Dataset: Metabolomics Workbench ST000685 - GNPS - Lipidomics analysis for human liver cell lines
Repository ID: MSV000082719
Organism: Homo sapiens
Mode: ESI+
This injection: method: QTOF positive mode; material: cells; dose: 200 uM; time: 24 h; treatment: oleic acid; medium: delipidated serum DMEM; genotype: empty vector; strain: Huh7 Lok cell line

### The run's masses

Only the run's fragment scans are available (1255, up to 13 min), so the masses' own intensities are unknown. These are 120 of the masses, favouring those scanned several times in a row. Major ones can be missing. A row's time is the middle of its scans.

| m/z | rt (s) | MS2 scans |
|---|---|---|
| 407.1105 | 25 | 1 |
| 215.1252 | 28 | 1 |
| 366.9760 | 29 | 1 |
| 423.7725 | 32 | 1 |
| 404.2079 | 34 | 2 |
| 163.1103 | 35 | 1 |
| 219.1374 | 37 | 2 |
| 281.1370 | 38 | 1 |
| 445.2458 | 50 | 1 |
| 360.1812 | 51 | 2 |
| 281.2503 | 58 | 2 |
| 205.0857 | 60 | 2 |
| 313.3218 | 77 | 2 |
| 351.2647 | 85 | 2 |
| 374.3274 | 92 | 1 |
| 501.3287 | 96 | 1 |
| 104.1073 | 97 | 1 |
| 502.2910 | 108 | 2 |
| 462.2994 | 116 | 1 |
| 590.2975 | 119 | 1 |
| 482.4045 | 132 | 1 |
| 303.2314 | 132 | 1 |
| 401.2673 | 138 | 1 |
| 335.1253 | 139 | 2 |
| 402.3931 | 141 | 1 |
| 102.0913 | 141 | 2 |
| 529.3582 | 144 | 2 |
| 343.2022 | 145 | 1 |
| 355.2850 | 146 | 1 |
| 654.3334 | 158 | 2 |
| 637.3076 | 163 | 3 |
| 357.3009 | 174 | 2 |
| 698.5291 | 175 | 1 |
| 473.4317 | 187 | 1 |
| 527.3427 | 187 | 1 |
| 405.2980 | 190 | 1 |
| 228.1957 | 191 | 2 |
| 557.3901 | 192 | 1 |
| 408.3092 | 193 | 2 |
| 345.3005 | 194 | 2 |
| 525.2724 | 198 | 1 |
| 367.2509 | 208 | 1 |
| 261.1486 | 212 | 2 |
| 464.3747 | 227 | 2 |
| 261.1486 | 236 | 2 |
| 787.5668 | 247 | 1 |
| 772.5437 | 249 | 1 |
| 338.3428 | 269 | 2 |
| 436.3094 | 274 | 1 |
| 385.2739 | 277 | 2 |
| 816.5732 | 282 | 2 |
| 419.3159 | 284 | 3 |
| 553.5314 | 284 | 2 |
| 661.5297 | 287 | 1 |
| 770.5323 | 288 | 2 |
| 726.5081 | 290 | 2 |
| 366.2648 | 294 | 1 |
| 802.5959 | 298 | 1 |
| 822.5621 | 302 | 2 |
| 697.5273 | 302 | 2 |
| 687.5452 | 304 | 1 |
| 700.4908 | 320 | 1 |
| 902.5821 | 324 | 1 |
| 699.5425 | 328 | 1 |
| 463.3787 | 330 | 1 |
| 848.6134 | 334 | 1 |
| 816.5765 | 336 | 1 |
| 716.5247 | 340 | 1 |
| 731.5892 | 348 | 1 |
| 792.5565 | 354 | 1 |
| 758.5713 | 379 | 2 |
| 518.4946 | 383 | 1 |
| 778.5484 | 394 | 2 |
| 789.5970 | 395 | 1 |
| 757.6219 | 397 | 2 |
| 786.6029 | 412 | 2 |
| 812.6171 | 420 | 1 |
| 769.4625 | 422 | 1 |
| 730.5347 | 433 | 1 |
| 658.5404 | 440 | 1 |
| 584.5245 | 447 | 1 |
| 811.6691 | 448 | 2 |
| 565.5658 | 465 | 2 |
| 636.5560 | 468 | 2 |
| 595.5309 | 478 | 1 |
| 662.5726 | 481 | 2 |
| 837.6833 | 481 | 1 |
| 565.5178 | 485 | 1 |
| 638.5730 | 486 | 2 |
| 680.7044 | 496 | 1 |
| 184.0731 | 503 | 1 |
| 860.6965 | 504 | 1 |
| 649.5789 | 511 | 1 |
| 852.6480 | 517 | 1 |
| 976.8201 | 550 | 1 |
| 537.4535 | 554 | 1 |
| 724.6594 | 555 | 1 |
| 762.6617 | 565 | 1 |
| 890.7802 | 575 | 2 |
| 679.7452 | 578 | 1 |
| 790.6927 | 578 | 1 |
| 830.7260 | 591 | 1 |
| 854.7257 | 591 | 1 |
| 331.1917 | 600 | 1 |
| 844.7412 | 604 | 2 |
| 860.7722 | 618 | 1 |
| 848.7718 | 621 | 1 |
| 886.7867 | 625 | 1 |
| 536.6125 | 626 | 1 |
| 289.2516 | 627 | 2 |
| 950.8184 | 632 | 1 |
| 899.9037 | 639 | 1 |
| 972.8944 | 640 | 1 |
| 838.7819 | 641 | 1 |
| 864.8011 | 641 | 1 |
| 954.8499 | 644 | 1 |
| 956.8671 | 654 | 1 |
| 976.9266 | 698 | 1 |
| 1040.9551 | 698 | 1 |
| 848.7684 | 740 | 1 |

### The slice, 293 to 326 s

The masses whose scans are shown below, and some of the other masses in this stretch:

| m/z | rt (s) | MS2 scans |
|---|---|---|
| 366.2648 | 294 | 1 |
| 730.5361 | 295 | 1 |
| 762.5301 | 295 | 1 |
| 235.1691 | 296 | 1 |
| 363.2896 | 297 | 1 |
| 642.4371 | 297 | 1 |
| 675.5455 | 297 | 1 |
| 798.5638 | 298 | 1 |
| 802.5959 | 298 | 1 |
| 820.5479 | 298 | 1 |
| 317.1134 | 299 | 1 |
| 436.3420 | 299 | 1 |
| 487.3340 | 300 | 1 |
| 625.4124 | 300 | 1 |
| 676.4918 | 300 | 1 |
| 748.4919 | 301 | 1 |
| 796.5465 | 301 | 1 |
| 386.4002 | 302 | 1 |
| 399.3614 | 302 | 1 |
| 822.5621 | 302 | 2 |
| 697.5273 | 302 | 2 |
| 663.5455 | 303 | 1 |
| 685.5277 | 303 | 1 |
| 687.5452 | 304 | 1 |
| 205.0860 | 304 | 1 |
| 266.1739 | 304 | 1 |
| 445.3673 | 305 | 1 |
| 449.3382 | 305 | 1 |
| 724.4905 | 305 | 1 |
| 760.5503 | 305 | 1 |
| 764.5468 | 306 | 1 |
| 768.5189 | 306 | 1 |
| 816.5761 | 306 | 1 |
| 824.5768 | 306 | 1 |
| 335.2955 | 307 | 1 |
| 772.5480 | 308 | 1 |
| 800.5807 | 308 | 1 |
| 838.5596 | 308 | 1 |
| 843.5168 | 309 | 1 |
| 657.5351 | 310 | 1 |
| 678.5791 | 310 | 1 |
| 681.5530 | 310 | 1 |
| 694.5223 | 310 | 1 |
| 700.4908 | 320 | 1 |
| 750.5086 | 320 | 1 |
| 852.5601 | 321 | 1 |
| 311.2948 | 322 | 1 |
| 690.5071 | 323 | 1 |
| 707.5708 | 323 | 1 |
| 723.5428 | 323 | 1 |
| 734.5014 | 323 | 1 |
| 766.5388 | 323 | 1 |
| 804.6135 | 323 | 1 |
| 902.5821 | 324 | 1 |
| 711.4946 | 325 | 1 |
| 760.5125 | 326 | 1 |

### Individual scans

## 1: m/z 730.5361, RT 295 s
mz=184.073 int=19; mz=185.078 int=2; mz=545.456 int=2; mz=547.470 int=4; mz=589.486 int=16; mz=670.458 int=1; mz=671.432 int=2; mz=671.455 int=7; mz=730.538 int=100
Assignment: Lipid: PC 32:2 (C40H76NO8P, [M+H]+). Only the total of carbons and double bonds is known.
Annotated peaks:
  730.538: C40H77NO8P+ (precursor)
  547.470: C35H63O4+ (loss of C5H14NO4P)
  545.456: C35H61O4+
  184.073: C5H15NO4P+

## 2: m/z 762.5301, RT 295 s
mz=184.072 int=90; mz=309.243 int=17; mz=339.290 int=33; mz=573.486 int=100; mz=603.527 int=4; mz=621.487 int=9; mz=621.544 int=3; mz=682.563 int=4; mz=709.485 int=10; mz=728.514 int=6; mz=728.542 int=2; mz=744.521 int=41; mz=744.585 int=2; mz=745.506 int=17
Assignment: Best ion formula, uncertain: C40H77NO10P+.
Annotated peaks:
  744.521: C40H75NO9P+ (loss of H2O)
  573.486: C37H65O4+
  339.290: C21H39O3+
  309.243: C19H33O3+
  184.072: C5H15NO4P+

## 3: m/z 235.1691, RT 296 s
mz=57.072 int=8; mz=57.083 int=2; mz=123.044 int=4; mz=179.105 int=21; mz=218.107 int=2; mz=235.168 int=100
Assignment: Best ion formula, uncertain: C15H23O2+. The call may need more than this one scan.

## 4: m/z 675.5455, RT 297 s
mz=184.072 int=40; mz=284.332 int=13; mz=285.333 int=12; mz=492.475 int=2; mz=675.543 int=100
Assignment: Level 3: SM 32:1;O2 | C37H75N2O6P | [M+H]+. Sum composition; the individual chains are not resolved.
Annotated peaks:
  675.543: C37H76N2O6P+ (precursor)
  492.475: C32H62NO2+ (loss of C5H14NO4P)
  284.332: C19H42N+
  184.072: C5H15NO4P+

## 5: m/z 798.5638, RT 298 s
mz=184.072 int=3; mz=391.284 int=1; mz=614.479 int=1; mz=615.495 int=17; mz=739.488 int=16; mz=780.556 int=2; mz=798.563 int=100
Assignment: Probably PC 34:1;O, C42H82NO9P, as [M+Na]+.
Annotated peaks:
  798.563: C42H82NNaO9P+ (precursor)
  780.556: C42H80NNaO8P+ (loss of H2O)
  739.488: C39H73NaO9P+ (loss of C3H9N)

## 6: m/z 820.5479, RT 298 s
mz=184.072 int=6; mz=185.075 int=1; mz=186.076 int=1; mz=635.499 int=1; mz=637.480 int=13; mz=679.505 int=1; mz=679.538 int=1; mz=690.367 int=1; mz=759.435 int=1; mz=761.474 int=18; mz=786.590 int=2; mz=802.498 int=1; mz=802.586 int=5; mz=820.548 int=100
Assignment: Comes out with scan 5, and the two masses fit one molecule, C42H82NO9P, as [M+Na]+ there and [M+2Na-H]+ here. Without that clue: Ion C44H80NNaO9P+, likely [M+Na]+ of C44H80NO9P; structure open. Likely class: Glycerophospholipids. A better scan would help confirm this.
Annotated peaks:
  820.548: C44H80NNaO9P+ (precursor)
  761.474: C41H71NaO9P+ (loss of C3H9N)

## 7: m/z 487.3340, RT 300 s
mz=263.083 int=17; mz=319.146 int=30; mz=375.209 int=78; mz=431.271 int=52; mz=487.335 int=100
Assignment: Ion C30H48O3P+, likely [M+H]+ of C30H47O3P; structure open.
Chance of each structure for C30H47O3P [M+H]+:
  8% CCP(=O)(Oc1ccc(C(C)(C)C)cc1C(C)(C)C)Oc1ccc(C(C)(C)C)cc1C(C)(C)C (in silico)
  6% bis(2,4-ditert-butyl-6-methylphenyl) hydrogen phosphite, Cc1cc(C(C)(C)C)cc(C(C)(C)C)c1OP(O)Oc1c(C)cc(C(C)(C)C)cc1C(C)(C)C
  4% bis(2,4-ditert-butylphenyl) ethyl phosphite, CCOP(Oc1ccc(C(C)(C)C)cc1C(C)(C)C)Oc1ccc(C(C)(C)C)cc1C(C)(C)C
  4% bis(2,6-ditert-butyl-4-methylphenyl) hydrogen phosphite, Cc1cc(C(C)(C)C)c(OP(O)Oc2c(C(C)(C)C)cc(C)cc2C(C)(C)C)c(C(C)(C)C)c1
  78% something else
Annotated peaks:
  487.335: C30H48O3P+ (precursor)
  431.271: C26H40O3P+ (loss of C4H8)
  375.209: C22H32O3P+ (loss of C8H16)
  319.146: C18H24O3P+ (loss of C12H24)
  263.083: C14H16O3P+

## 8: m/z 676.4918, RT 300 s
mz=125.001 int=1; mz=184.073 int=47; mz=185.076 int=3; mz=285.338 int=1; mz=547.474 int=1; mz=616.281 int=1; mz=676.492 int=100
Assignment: Level 3: PC 28:1 | C36H70NO8P | [M+H]+. Sum composition; the individual chains are not resolved.
Annotated peaks:
  676.492: C36H71NO8P+ (precursor)
  184.073: C5H15NO4P+

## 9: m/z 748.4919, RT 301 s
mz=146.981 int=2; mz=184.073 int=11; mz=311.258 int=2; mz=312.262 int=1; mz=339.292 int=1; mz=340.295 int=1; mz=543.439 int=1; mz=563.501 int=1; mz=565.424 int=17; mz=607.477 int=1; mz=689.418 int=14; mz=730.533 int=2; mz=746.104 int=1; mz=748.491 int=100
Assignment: Ion C40H72NNaO8P+, likely [M+Na]+ of C40H72NO8P; structure open.
Annotated peaks:
  748.491: C40H72NNaO8P+ (precursor)
  689.418: C37H63NaO8P+ (loss of C3H9N)
  340.295: C22H39NNa+
  311.258: C19H35O3+
  146.981: C2H5NaO4P+

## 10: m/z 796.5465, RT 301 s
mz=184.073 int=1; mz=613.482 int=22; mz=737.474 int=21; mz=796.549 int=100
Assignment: Lipid PC 34:2;O (C42H80NO9P, [M+Na]+); chains and positions are not fixed.
Annotated peaks:
  796.549: C42H80NNaO9P+ (precursor)
  737.474: C39H71NaO9P+ (loss of C3H9N)

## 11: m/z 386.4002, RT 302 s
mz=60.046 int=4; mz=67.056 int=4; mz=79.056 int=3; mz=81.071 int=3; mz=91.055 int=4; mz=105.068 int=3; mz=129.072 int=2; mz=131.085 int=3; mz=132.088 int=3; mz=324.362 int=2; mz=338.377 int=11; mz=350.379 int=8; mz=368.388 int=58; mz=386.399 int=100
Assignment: Ion C24H52NO2+, likely [M+H]+ of C24H51NO2; structure open.
Annotated peaks:
  386.399: C24H52NO2+ (precursor)
  368.388: C24H50NO+ (loss of H2O)
  350.379: C24H48N+ (loss of 2 H2O)
  338.377: C23H48N+ (loss of CH4O2)
  324.362: C22H46N+ (loss of C2H6O2)

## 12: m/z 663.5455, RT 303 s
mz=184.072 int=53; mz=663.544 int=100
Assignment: [M+H]+ of SM 31:0;O2, C36H75N2O6P (rule-based lipid annotation).
Annotated peaks:
  663.544: C36H76N2O6P+ (precursor)
  184.072: C5H15NO4P+

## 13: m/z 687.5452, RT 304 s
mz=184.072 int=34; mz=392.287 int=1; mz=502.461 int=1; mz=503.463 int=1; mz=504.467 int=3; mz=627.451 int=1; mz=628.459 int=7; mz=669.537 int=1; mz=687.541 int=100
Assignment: Lipid: SM 33:2;O2 (C38H75N2O6P, [M+H]+).
Annotated peaks:
  687.541: C38H76N2O6P+ (precursor)
  184.072: C5H15NO4P+

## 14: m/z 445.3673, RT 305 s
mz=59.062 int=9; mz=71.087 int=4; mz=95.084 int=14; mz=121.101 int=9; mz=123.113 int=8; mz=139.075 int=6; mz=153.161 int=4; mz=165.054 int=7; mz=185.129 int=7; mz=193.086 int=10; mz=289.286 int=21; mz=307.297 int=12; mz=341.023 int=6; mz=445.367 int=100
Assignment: Best ion formula, uncertain: C29H49O3+.

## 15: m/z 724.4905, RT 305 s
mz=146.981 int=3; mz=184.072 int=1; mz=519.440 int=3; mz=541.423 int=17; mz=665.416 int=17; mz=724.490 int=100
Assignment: Ion C38H72NNaO8P+, likely [M+Na]+ of C38H72NO8P; structure open.
Annotated peaks:
  724.490: C38H72NNaO8P+ (precursor)
  665.416: C35H63NaO8P+ (loss of C3H9N)
  146.981: C2H5NaO4P+

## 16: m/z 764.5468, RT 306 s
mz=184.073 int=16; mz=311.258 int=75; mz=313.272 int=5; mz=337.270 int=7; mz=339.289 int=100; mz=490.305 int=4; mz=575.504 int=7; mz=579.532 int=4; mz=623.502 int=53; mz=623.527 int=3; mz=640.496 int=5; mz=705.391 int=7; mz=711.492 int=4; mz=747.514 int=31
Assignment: Best ion formula, uncertain: C40H79NO10P+.
Annotated peaks:
  747.514: C40H76O10P+ (loss of NH3)
  711.492: C40H72O8P+ (loss of 2 H2O + NH3)
  623.502: C34H72O7P+ (loss of C6H7NO3)
  575.504: C37H67O4+
  339.289: C21H39O3+
  313.272: C19H37O3+
  311.258: C19H35O3+
  184.073: C5H15NO4P+

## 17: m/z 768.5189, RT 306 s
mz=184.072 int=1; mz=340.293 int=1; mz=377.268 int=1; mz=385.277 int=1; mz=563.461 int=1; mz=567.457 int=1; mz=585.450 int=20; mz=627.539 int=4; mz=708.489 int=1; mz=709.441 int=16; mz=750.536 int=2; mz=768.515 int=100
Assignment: Ion C40H76NNaO9P+, likely [M+Na]+ of C40H76NO9P; structure open.
Annotated peaks:
  768.515: C40H76NNaO9P+ (precursor)
  709.441: C37H67NaO9P+ (loss of C3H9N)

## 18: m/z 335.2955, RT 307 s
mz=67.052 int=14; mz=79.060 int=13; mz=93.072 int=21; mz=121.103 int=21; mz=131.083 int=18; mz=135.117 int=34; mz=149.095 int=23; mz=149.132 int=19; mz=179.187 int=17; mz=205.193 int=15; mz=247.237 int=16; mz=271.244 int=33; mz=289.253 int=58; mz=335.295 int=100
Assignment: Best ion formula, uncertain: C22H39O2+. A better scan would help confirm this.

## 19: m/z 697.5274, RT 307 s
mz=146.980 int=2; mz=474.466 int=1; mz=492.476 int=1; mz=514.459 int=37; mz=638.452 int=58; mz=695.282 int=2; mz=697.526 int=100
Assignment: Lipid SM 32:1;O2 (C37H75N2O6P, [M+Na]+); chains and positions are not fixed.
Annotated peaks:
  697.526: C37H75N2NaO6P+ (precursor)
  638.452: C34H66NNaO6P+ (loss of C3H9N)

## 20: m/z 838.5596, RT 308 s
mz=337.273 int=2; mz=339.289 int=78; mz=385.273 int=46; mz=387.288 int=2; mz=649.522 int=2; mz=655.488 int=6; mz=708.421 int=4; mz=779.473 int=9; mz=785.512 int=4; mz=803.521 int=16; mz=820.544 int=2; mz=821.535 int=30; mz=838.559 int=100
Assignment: Best ion formula, uncertain: C46H81NO10P+.
Annotated peaks:
  838.559: C46H81NO10P+ (precursor)
  821.535: C46H78O10P+ (loss of NH3)
  803.521: C46H76O9P+ (loss of H2O + NH3)
  785.512: C46H74O8P+ (loss of 2 H2O + NH3)
  708.421: C38H63NO9P+ (loss of C8H18O)
  339.289: C21H39O3+

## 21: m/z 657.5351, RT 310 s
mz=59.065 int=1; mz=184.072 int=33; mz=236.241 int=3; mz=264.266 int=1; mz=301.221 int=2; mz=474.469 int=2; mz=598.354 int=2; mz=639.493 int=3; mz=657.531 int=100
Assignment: Ion C37H74N2O5P+, likely [M+H-H2O]+ of C37H75N2O6P; structure open.
Annotated peaks:
  657.531: C37H74N2O5P+ (precursor)
  639.493: C37H70NO5P+•
  474.469: C32H60NO+ (loss of C5H14NO4P)
  184.072: C5H15NO4P+

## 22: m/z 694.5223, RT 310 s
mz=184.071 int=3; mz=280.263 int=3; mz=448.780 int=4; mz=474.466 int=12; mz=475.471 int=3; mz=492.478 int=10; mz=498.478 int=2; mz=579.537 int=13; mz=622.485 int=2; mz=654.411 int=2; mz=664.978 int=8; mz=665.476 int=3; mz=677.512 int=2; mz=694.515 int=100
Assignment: Formula candidates: C40H73NO6P+, score 0.18. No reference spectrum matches.

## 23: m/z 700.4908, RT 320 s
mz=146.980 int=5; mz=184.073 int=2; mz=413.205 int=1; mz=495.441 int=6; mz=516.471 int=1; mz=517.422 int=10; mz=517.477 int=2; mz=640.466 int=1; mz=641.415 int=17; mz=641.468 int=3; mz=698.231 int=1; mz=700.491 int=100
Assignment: Tentative: PC 28:0 (C36H72NO8P, [M+Na]+). Only the total of carbons and double bonds is known.
Annotated peaks:
  700.491: C36H72NNaO8P+ (precursor)
  641.415: C33H63NaO8P+ (loss of C3H9N)
  413.205: C19H35NaO6P+
  146.980: C2H5NaO4P+

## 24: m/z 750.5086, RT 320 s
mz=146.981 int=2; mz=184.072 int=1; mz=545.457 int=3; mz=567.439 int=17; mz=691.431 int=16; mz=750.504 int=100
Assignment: Ion C40H74NNaO8P+, likely [M+Na]+ of C40H74NO8P; structure open.
Annotated peaks:
  750.504: C40H74NNaO8P+ (precursor)
  691.431: C37H65NaO8P+ (loss of C3H9N)
  146.981: C2H5NaO4P+

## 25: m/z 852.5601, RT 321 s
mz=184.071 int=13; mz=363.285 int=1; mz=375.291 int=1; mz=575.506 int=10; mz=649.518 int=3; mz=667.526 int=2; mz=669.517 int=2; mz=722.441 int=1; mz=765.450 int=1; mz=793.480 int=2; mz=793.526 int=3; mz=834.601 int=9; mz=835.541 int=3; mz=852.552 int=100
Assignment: Precursor ion composition C43H83NO13P+; no structure assigned.
Annotated peaks:
  852.552: C43H83NO13P+ (precursor)
  793.526: C41H78O12P+ (loss of C2H5NO)
  793.480: C40H74O13P+ (loss of C3H9N)
  765.450: C38H70O13P+ (loss of C5H13N)
  667.526: C36H76O8P+ (loss of C7H7NO5)

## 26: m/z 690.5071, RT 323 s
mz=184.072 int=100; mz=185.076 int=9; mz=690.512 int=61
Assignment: [M+H]+ of PC 29:1, C37H72NO8P (rule-based lipid annotation). Sum composition; the individual chains are not resolved.
Annotated peaks:
  690.512: C37H73NO8P+ (precursor)
  184.072: C5H15NO4P+

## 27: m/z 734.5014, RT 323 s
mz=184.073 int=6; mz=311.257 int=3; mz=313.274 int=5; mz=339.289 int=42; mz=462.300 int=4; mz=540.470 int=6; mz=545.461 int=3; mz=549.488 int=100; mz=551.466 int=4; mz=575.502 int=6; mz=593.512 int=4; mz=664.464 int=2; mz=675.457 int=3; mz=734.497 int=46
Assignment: [M+H]+ of PS 32:1, C38H72NO10P (rule-based lipid annotation).
Annotated peaks:
  734.497: C38H73NO10P+ (precursor)
  575.502: C37H67O4+ (loss of CH6NO6P)
  549.488: C35H65O4+ (loss of C3H8NO6P)
  339.289: C21H39O3+
  313.274: C19H37O3+

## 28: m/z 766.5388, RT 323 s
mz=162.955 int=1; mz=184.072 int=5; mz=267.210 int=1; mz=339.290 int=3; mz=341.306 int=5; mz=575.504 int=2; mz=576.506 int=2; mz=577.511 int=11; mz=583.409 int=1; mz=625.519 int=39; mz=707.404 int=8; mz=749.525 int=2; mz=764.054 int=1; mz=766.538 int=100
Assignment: The ion is C43H77NO8P+.
Annotated peaks:
  766.538: C43H77NO8P+ (precursor)
  625.519: C41H69O4+ (loss of C2H8NO4P)
  575.504: C37H67O4+ (loss of C6H10NO4P)
  339.290: C21H39O3+
  184.072: C5H15NO4P+

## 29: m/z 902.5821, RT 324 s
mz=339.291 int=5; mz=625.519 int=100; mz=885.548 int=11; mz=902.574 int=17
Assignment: Ion C47H85NO13P+, likely [M+NH4]+ of C47H81O13P; structure open. Likely class: Glycerophospholipids.
Annotated peaks:
  902.574: C47H85NO13P+ (precursor)
  885.548: C47H82O13P+ (loss of NH3)

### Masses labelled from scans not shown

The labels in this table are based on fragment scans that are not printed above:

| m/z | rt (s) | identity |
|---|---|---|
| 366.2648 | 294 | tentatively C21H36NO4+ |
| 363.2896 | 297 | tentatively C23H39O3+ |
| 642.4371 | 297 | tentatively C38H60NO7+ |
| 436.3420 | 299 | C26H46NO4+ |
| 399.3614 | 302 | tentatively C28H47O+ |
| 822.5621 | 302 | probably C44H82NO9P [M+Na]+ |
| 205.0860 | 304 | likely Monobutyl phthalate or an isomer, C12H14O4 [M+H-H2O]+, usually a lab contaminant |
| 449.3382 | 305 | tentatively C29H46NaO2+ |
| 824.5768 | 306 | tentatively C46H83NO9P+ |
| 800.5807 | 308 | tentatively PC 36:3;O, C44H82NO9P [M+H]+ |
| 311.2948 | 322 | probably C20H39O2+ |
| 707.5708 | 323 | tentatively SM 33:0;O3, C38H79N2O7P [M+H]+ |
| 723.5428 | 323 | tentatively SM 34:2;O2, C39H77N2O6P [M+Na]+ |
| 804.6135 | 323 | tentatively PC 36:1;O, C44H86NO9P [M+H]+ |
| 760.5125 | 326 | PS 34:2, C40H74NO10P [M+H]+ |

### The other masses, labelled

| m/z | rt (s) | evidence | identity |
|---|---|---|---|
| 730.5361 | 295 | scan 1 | PC 32:2, C40H76NO8P [M+H]+ |
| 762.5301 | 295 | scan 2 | tentatively C40H77NO10P+ |
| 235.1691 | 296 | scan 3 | tentatively C15H23O2+ |
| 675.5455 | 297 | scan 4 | SM 32:1;O2, C37H75N2O6P [M+H]+ |
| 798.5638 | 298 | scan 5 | likely PC 34:1;O, C42H82NO9P [M+Na]+ |
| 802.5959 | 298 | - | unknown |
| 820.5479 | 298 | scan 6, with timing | probably C44H80NO9P [M+Na]+, though it may just be [M+2Na-H]+ of the molecule that gives 798.5638 (likely PC 34:1;O) |
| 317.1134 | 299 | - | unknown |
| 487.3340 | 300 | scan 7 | probably C30H47O3P [M+H]+ |
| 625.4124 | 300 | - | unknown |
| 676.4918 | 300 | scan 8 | PC 28:1, C36H70NO8P [M+H]+ |
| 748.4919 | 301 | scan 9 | probably C40H72NO8P [M+Na]+ |
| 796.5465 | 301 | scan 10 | PC 34:2;O, C42H80NO9P [M+Na]+ |
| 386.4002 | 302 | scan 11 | probably C24H51NO2 [M+H]+ |
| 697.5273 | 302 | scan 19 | SM 32:1;O2, C37H75N2O6P [M+Na]+ |
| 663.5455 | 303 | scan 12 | SM 31:0;O2, C36H75N2O6P [M+H]+ |
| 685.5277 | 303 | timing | probably [M+Na]+ of the molecule that gives 663.5455 (SM 31:0;O2) |
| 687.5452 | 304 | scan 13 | SM 33:2;O2, C38H75N2O6P [M+H]+ |
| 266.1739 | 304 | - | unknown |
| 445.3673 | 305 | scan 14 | tentatively C29H49O3+ |
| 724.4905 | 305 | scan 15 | probably C38H72NO8P [M+Na]+ |
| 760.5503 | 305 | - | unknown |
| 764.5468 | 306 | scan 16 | tentatively C40H79NO10P+ |
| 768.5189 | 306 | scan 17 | probably C40H76NO9P [M+Na]+ |
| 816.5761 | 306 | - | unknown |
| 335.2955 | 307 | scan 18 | tentatively C22H39O2+ |
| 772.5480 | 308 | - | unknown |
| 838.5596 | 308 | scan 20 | tentatively C46H81NO10P+ |
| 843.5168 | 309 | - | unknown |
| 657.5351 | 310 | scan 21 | probably C37H75N2O6P [M+H-H2O]+ |
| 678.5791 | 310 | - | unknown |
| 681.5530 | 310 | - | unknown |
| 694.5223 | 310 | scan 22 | unknown |
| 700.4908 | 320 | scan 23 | tentatively PC 28:0 or an isomer, C36H72NO8P [M+Na]+ |
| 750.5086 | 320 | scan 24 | probably C40H74NO8P [M+Na]+ |
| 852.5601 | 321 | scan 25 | C43H83NO13P+ |
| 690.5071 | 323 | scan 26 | PC 29:1, C37H72NO8P [M+H]+ |
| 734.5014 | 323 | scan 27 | PS 32:1, C38H72NO10P [M+H]+ |
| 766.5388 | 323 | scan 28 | C43H77NO8P+ |
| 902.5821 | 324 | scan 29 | probably C47H81O13P [M+NH4]+ |
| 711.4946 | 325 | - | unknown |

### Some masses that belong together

- At 303 s, 2 masses probably come from one molecule, SM 31:0;O2 (C36H75N2O6P): 663.5455 [M+H]+ and 685.5277 [M+Na]+.